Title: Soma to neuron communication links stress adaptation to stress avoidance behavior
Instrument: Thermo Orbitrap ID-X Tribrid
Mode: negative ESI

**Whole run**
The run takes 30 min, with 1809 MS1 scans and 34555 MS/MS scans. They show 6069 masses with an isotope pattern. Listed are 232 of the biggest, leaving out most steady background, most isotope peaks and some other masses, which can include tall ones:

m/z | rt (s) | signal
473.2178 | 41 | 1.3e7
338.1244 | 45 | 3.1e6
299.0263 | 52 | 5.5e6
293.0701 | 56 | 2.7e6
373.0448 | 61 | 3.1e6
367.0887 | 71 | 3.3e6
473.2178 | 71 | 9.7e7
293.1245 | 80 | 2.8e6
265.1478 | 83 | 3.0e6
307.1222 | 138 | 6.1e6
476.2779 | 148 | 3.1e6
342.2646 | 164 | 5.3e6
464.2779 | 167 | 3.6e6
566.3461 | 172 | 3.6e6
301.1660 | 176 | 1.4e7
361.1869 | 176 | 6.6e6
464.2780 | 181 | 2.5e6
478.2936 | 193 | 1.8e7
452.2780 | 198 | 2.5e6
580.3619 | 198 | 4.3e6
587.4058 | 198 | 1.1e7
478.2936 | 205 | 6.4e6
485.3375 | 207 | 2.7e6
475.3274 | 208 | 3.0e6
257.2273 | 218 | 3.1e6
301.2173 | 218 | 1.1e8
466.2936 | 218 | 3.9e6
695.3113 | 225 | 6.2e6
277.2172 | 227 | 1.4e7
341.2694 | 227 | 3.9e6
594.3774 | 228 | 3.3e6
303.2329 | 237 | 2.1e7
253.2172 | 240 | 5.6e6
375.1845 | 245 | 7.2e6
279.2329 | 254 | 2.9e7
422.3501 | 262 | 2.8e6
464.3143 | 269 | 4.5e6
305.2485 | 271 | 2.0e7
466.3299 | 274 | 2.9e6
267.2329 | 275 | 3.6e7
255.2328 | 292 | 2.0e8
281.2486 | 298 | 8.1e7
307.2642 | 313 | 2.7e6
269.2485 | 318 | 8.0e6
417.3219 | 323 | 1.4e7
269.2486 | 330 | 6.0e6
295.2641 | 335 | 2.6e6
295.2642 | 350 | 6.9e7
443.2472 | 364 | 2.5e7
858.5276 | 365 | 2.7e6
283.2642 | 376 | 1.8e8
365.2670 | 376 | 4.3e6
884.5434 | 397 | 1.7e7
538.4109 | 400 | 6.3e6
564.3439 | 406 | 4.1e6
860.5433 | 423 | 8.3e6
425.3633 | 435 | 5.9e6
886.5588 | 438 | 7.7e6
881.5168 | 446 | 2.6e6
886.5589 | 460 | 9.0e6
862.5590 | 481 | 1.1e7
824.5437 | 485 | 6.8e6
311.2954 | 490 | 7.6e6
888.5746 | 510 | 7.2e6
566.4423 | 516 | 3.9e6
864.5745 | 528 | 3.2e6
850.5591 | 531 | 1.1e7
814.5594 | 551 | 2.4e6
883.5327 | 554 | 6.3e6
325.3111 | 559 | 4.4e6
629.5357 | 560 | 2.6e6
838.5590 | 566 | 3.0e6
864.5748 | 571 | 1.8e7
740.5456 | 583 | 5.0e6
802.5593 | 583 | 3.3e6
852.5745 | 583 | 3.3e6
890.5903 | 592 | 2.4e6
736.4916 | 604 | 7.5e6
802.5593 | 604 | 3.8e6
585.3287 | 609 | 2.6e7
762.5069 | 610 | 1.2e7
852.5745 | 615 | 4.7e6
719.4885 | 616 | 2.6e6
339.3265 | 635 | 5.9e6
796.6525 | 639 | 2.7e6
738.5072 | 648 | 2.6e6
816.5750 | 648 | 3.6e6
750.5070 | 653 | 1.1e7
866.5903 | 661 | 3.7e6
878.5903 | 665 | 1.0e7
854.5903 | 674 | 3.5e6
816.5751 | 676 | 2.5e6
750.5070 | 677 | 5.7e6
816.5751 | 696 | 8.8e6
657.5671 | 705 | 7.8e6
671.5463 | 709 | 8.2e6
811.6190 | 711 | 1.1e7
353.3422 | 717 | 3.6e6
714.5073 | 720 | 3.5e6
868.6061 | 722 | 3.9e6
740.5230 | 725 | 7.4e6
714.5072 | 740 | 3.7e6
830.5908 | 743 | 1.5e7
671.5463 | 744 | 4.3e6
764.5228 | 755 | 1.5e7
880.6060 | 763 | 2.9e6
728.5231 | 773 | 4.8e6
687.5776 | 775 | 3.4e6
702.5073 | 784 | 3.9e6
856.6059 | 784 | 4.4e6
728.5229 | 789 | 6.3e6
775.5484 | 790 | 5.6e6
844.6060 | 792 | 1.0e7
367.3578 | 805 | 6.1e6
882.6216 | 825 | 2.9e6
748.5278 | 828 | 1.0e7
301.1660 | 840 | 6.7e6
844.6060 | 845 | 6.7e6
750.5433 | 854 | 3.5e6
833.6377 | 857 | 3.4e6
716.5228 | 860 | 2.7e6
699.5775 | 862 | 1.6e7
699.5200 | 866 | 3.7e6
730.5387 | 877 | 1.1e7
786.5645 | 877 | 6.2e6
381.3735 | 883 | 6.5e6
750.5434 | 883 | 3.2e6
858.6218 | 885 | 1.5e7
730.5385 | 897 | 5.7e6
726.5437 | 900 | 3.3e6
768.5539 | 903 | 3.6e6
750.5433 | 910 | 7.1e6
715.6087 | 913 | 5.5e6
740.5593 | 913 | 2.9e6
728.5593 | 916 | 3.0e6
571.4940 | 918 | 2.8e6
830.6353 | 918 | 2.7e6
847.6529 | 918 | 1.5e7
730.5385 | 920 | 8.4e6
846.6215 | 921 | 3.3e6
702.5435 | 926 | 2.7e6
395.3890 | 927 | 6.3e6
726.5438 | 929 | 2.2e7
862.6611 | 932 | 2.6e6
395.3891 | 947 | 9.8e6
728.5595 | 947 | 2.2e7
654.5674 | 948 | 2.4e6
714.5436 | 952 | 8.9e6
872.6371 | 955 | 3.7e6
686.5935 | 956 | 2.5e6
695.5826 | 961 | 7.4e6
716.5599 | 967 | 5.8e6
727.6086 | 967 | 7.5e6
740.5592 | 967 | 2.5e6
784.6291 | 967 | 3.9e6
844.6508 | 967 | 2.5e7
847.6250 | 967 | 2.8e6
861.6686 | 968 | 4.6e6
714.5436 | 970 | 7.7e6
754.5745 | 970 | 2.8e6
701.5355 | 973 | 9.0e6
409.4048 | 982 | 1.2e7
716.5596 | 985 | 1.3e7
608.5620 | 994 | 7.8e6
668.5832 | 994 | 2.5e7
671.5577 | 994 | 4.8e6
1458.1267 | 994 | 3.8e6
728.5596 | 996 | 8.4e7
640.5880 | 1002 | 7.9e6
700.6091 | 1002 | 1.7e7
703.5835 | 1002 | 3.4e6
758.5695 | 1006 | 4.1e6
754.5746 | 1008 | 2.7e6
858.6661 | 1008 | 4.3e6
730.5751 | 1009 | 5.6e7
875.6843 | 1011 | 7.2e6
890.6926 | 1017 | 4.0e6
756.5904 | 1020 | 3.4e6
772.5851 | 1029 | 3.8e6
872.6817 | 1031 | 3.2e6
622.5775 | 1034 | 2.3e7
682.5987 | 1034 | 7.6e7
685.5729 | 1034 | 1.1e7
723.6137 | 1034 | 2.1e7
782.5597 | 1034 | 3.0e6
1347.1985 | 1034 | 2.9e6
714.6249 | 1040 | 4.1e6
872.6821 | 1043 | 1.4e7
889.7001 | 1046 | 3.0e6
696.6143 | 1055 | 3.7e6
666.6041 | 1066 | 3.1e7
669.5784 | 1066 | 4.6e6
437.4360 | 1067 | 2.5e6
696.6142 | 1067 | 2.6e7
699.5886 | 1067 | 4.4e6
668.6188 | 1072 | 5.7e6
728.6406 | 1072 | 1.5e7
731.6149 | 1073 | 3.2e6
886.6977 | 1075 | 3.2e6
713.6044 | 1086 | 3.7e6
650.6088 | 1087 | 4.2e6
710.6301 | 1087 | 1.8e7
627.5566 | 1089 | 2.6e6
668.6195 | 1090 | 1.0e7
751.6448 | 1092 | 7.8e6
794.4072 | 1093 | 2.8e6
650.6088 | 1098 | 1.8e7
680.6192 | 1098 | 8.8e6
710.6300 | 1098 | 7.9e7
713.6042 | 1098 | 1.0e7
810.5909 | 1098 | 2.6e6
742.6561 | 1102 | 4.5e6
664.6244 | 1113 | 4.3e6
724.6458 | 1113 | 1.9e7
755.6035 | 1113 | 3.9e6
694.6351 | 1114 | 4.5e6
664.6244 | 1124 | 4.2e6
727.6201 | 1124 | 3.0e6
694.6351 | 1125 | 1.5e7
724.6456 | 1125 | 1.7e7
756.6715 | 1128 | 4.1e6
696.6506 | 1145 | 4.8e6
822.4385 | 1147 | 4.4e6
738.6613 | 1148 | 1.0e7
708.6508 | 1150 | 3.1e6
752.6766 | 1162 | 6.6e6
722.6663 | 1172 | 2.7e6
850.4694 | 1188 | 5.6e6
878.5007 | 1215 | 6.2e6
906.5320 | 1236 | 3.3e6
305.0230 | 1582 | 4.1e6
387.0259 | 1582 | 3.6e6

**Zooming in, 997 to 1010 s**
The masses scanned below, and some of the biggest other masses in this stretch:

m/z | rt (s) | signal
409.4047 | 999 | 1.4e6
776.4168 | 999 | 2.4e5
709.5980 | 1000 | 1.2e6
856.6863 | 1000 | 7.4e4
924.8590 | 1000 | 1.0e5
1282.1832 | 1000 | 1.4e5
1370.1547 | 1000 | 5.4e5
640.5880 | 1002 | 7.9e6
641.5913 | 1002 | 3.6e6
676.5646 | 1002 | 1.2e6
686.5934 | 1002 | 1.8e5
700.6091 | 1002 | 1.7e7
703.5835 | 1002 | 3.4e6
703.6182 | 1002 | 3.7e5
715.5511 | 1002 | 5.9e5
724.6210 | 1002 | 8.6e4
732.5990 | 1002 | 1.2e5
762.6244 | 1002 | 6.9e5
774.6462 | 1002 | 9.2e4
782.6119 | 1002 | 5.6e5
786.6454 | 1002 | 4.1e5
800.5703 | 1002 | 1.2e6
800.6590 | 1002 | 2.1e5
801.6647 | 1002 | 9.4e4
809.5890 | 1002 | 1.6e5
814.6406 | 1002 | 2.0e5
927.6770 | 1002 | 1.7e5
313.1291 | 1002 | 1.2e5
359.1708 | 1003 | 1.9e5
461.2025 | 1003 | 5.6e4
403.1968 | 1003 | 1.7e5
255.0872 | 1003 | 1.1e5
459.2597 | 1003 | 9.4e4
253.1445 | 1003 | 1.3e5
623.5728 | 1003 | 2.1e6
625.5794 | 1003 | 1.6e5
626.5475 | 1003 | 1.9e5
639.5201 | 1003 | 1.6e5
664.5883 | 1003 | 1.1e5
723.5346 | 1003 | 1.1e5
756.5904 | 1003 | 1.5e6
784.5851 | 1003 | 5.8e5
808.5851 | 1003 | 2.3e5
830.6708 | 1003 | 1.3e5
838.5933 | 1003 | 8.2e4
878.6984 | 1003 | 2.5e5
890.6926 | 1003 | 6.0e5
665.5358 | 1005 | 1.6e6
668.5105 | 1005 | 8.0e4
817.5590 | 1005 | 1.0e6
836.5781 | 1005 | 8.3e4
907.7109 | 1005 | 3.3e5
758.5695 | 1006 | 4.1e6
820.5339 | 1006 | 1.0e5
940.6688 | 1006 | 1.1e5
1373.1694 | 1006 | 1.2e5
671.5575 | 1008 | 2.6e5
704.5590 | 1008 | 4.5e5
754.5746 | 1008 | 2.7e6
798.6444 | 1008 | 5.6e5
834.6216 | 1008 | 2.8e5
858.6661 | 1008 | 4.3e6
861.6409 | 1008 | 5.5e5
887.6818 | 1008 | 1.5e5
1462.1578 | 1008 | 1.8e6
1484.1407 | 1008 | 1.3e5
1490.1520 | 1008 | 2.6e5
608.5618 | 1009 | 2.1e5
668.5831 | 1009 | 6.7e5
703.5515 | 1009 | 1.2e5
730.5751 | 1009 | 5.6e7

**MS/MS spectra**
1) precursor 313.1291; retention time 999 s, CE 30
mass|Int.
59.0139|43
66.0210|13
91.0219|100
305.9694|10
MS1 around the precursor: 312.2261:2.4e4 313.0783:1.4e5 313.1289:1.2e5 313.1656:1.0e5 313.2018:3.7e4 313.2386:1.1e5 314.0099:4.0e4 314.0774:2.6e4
Ion formula C15H21O7-; adduct and structure open. This ion alone may not settle the call. Some main peaks are unassigned, so the spectrum may be mixed. The spectrum may be mixed.

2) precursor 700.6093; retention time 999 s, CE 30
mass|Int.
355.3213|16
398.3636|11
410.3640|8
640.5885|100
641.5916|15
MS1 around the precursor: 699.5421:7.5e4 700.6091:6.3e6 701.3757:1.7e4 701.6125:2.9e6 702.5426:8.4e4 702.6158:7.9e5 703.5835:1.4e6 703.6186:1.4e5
[M+CH3COO]- of Cer 39:0;O4, C39H79NO5. Estimated probability 0.96.

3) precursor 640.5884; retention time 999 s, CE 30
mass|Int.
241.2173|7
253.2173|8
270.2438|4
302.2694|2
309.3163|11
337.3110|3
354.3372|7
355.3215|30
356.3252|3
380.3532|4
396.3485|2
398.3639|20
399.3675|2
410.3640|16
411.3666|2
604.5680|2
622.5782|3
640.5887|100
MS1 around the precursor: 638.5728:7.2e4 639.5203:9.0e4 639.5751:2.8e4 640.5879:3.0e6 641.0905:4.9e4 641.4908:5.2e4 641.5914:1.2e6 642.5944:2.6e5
Appears at about the same time as scan 2, and together they fit one molecule, C39H79NO5, as [M+CH3COO]- there and [M-H]- here. So this ion is probably C39H78NO5-.

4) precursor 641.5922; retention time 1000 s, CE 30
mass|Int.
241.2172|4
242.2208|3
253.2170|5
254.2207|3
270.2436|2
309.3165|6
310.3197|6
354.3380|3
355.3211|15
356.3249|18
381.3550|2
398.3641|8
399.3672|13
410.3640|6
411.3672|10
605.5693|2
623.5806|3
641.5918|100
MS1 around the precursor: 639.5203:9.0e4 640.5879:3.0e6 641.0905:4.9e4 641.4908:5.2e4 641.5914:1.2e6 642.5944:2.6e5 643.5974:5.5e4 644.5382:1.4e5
Ion formula C39H78NO5-; adduct and structure open. The selected precursor is its M+1 isotope peak.

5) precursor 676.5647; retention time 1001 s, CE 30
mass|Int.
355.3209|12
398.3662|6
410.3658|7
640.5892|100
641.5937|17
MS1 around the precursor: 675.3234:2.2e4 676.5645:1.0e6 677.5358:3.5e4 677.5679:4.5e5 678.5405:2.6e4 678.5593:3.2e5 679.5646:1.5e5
Elutes with scan 2, and together they fit one molecule, C39H79NO5, as [M+CH3COO]- there and [M+Cl]- here. [M+Cl]- of Cer 39:0;O4, C39H79NO5. Estimated probability 0.92.

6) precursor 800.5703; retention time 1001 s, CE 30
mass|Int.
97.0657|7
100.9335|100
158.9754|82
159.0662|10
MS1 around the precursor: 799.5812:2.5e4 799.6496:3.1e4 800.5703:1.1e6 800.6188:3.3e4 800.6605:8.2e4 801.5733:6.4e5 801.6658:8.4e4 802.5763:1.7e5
No confident formula. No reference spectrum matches.

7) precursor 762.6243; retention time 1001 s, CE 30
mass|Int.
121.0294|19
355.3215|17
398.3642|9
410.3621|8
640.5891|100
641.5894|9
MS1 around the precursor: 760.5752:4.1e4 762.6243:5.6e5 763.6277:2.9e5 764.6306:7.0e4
Ion formula probably C46H84NO7-. Estimated probability 0.62.

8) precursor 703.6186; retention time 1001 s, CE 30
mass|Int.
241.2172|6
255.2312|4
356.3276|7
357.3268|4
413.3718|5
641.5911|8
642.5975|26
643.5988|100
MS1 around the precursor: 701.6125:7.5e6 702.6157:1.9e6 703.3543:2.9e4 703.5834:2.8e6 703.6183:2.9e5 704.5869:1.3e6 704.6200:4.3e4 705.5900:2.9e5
Precursor loses C2H4O2 to 643.5988. Formula candidates: C40H83N2O7- 0.11. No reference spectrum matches. The spectrum may be mixed.

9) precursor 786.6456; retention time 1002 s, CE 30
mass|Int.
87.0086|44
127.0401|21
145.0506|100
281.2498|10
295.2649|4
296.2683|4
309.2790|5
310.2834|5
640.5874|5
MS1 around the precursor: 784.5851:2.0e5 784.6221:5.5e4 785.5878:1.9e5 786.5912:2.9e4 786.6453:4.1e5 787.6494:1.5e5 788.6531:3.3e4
Ion formula probably C45H88NO9-. This ion alone may not settle the call. Estimated probability 0.52.

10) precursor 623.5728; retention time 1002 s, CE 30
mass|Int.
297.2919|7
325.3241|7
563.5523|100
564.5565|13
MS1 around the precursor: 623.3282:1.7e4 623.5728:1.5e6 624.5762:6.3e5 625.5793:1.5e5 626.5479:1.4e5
Likely formula C36H72N2O2 ([M+CH3COO]-, ion C38H75N2O4-). Estimated probability 0.97.
Ranked candidates for C36H72N2O2 [M+CH3COO]-:
  0.12 N-[2-(hexadecanoylamino)ethyl]octadecanamide, CCCCCCCCCCCCCCCCCC(=O)NCCNC(=O)CCCCCCCCCCCCCCC
  0.88 not listed

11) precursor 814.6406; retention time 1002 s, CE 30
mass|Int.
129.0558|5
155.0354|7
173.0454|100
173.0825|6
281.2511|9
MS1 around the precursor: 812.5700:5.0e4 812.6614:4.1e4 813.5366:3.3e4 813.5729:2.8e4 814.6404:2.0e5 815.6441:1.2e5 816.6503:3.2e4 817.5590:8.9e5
No confident formula. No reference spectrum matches.

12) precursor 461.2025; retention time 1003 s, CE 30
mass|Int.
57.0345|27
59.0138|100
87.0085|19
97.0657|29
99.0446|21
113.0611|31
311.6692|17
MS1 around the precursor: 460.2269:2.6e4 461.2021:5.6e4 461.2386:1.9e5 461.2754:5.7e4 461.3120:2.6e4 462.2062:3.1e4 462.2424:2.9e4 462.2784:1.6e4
No confident formula. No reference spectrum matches. The spectrum may be mixed.

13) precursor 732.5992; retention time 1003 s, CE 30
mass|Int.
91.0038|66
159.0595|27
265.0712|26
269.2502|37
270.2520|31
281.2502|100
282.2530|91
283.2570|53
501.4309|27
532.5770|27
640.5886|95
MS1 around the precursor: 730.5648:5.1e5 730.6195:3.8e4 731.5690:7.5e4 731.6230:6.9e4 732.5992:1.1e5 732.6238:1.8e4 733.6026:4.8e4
Ion formula C41H82NO9-; adduct and structure open. This ion alone may not settle the call.

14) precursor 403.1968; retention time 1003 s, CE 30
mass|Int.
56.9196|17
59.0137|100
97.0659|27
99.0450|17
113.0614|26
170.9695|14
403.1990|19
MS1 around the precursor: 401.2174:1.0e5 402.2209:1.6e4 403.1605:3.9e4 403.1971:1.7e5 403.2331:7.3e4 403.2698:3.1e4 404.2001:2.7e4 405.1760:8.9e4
Ion formula C19H31O9-; adduct and structure open. Estimated probability 0.99.

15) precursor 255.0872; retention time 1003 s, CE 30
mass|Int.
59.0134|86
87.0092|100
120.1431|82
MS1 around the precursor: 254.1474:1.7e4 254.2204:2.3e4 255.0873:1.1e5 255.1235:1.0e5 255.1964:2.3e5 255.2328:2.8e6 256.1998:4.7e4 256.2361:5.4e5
Ion formula C12H15O6-; adduct and structure open. Estimated probability 0.98.

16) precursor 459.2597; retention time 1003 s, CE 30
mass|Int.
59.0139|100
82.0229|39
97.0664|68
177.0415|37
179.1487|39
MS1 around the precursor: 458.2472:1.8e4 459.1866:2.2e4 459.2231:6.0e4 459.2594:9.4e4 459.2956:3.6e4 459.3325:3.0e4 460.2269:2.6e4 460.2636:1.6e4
Ion formula probably C23H39O9-. This scan alone may not settle the call. Estimated probability 0.78. The spectrum may be mixed.

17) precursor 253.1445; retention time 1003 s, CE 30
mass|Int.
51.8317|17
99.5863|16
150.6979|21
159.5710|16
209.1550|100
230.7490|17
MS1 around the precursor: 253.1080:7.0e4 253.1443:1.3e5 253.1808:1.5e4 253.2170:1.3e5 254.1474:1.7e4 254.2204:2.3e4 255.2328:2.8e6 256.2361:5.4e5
Precursor loses CO2 to 209.1550. Likely formula C14H22O4 ([M-H]-, ion C14H21O4-). This scan alone may not settle the call. Estimated probability 0.74. The spectrum may be mixed.
Ranked candidates for C14H22O4 [M-H]-:
  0.25 C=C1C(=O)OC(CCCCCCCC)C1C(=O)O
  0.75 not listed

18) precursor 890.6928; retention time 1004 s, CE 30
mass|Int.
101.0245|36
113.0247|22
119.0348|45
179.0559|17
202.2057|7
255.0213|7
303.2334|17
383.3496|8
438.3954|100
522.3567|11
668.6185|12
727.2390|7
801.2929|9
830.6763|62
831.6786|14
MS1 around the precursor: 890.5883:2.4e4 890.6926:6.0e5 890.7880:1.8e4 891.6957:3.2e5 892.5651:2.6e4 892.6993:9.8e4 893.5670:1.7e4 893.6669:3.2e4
Likely formula C47H93NO10 ([M+CH3COO]-, ion C49H96NO12-). Estimated probability 0.97.

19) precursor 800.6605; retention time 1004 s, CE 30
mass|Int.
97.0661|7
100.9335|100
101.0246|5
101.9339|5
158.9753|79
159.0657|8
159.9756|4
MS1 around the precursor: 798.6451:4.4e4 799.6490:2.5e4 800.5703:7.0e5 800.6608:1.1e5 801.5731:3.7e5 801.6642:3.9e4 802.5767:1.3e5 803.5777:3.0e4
No confident formula. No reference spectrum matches. The spectrum may be mixed.

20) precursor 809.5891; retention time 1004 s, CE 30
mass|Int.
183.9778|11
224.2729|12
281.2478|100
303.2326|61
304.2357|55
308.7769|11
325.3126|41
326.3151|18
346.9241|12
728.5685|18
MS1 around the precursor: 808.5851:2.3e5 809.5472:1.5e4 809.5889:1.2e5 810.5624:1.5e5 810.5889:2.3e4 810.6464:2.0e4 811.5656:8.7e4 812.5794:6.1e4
Ion formula probably C46H83NO8P-.

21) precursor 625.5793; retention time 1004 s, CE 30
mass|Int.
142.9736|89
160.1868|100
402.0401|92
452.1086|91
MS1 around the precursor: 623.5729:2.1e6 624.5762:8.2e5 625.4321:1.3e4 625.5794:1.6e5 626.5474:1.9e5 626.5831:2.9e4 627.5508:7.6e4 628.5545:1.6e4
Ion formula probably C38H75N2O4-. The selected precursor is its M+2 isotope peak.

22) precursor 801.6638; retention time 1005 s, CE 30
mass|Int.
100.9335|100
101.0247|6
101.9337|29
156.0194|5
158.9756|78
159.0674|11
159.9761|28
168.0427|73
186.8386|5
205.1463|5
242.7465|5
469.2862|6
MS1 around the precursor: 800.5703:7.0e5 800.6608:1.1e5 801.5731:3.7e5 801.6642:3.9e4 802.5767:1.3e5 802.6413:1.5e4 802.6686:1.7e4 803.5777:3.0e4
No confident formula. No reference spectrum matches. The spectrum may be mixed.

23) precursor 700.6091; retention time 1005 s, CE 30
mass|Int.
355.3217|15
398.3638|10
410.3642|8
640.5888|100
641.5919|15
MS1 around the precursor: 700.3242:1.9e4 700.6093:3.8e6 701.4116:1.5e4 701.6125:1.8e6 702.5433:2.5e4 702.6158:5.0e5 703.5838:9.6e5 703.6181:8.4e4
[M+CH3COO]- of Cer 39:0;O4, C39H79NO5. Estimated probability 0.96.

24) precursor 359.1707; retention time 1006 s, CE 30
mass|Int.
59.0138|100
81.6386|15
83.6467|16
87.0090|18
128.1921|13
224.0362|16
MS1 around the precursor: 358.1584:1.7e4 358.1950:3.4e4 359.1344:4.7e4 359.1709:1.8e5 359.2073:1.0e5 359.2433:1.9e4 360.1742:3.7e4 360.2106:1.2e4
Ion formula C17H27O8-; adduct and structure open. Estimated probability 0.92.

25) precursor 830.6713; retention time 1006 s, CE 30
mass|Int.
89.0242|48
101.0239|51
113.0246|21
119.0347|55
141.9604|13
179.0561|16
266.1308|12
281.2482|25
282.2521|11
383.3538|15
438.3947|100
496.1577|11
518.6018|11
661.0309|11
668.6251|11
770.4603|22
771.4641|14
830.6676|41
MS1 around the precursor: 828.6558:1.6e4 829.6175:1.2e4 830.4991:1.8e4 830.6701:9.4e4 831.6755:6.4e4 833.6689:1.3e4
Comes out with scan 18, and the two masses fit one molecule, C47H93NO10, as [M+CH3COO]- there and [M-H]- here. [M-H]- of HexCer 41:0;O4, C47H93NO10. Estimated probability 0.93.

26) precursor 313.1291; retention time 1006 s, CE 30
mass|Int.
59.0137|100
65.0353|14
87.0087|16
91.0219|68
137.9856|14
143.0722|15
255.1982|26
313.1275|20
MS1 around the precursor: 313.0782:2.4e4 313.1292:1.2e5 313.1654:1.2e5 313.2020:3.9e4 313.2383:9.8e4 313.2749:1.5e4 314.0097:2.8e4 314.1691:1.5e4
Ion formula C15H21O7-; adduct and structure open. This ion alone may not settle the call. Estimated probability 0.94.

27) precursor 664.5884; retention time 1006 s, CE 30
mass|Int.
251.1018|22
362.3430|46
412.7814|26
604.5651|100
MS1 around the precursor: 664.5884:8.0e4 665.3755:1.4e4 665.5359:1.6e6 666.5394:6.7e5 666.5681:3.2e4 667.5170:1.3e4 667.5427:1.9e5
Ion formula probably C41H78NO5-.

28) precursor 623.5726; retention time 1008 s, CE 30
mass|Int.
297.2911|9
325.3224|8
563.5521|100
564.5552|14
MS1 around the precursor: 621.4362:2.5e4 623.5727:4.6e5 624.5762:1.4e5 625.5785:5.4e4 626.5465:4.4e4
Ion formula C38H75N2O4-; adduct and structure open. Estimated probability 0.99.

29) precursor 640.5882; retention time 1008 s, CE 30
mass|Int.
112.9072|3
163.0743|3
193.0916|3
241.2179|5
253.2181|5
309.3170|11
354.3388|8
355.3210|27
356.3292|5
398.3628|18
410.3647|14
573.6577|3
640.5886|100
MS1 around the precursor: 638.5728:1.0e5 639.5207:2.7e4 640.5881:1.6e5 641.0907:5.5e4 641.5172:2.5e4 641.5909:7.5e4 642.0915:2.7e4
Comes out with scan 2, and the two masses fit one molecule, C39H79NO5, as [M+CH3COO]- there and [M-H]- here. So this ion is probably C39H78NO5-.

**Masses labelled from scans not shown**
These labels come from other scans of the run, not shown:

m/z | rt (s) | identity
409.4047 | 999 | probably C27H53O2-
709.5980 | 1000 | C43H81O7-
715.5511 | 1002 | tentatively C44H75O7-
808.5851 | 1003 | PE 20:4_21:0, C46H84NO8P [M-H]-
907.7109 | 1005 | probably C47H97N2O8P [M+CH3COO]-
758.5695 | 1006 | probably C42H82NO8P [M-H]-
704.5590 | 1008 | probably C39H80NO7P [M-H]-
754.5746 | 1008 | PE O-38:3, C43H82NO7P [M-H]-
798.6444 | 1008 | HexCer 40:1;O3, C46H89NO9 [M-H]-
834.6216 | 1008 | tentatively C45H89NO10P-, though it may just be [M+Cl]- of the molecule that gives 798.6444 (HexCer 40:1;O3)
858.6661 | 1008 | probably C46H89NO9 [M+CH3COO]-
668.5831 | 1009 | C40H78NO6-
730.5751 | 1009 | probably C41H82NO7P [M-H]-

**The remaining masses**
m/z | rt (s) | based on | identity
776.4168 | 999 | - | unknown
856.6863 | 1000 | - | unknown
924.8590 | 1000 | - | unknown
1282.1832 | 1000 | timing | probably [2M-H]- of the molecule that gives 700.6091 (Cer 39:0;O4)
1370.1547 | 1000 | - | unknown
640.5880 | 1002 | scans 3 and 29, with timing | probably [M-H]- of the molecule that gives 700.6091 (Cer 39:0;O4)
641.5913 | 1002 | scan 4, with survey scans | probably an isotope peak of 640.5880
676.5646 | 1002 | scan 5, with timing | probably [M+Cl]- of the molecule that gives 700.6091 (Cer 39:0;O4)
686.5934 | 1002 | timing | probably [M+HCOO]- of the molecule that gives 700.6091 (Cer 39:0;O4)
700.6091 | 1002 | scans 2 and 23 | Cer 39:0;O4, C39H79NO5 [M+CH3COO]-
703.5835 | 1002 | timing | probably [M+NO3]- of the molecule that gives 700.6091 (Cer 39:0;O4)
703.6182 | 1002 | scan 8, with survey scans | probably an isotope peak of 700.6091
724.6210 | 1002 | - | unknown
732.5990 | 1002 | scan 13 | probably C41H82NO9-
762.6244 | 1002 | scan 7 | tentatively C46H84NO7-
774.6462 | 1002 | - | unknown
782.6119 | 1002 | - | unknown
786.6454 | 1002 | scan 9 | tentatively C45H88NO9-
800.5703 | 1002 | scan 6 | unknown
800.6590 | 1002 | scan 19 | unknown
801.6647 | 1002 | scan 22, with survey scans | probably an isotope peak of 800.6590
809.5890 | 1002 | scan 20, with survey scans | probably an isotope peak of 808.5851
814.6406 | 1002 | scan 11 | unknown
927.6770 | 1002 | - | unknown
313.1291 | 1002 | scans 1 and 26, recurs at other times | probably C15H21O7- (the spectrum may be mixed) (perhaps background, or a peak's tail)
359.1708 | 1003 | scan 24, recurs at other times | C17H27O8- (perhaps background, or a peak's tail)
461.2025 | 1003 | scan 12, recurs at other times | unknown (perhaps background, or a peak's tail)
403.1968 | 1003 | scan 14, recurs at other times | C19H31O9- (perhaps background, or a peak's tail)
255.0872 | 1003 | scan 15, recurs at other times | C12H15O6- (perhaps background, or a peak's tail)
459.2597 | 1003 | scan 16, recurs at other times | tentatively C23H39O9- (the spectrum may be mixed) (perhaps background, or a peak's tail)
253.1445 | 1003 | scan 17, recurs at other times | probably C14H22O4 [M-H]- (the spectrum may be mixed) (perhaps background, or a peak's tail)
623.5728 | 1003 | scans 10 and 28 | probably C36H72N2O2 [M+CH3COO]-
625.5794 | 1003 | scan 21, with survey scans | probably an isotope peak of 623.5728
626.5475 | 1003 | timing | probably [M+NO3]- of the molecule that gives 623.5728 (C36H72N2O2)
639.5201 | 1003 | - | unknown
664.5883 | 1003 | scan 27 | tentatively C41H78NO5-
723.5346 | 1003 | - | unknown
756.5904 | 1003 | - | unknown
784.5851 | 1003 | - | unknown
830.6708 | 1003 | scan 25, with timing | probably [M-H]- of the molecule that gives 890.6926 (C47H93NO10)
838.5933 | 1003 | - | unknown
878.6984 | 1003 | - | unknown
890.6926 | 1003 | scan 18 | probably C47H93NO10 [M+CH3COO]-
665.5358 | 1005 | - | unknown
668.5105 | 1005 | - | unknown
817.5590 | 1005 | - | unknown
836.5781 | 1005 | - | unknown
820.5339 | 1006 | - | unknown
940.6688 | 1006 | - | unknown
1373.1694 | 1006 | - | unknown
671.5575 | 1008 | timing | probably [M+NO3]- of the molecule that gives 668.5831 (C38H75NO4)
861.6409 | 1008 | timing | probably [M+NO3]- of the molecule that gives 798.6444 (HexCer 40:1;O3)
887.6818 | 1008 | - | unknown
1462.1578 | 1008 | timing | probably [2M-H]- of the molecule that gives 730.5751 (C41H82NO7P)
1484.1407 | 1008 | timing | probably [2M+Na-2H]- of the molecule that gives 730.5751 (C41H82NO7P)
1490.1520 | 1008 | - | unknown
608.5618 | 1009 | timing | probably [M-H]- of the molecule that gives 668.5831 (C38H75NO4)
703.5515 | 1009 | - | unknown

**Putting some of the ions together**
- At 1002 s, 6 masses probably come from one molecule, Cer 39:0;O4 (C39H79NO5): 700.6091 [M+CH3COO]-, 640.5880 [M-H]-, 686.5934 [M+HCOO]-, 676.5646 [M+Cl]-, 703.5835 [M+NO3]- and 1282.1832 [2M-H]-.
- At 1003 s, 2 masses probably come from one molecule, C36H72N2O2: 623.5728 [M+CH3COO]- and 626.5475 [M+NO3]-.
- At 1003 s, 2 masses probably come from one molecule, C47H93NO10: 890.6926 [M+CH3COO]- and 830.6708 [M-H]-.
- At 1008 s, 2 masses probably come from one molecule, HexCer 40:1;O3 (C46H89NO9): 798.6444 [M-H]- and 861.6409 [M+NO3]-.
- At 1009 s, 3 masses probably come from one molecule, C41H82NO7P: 730.5751 [M-H]-, 1462.1578 [2M-H]- and 1484.1407 [2M+Na-2H]-.
- At 1009 s, 3 masses probably come from one molecule, C38H75NO4: 668.5831 [M+CH3COO]-, 608.5618 [M-H]- and 671.5575 [M+NO3]-.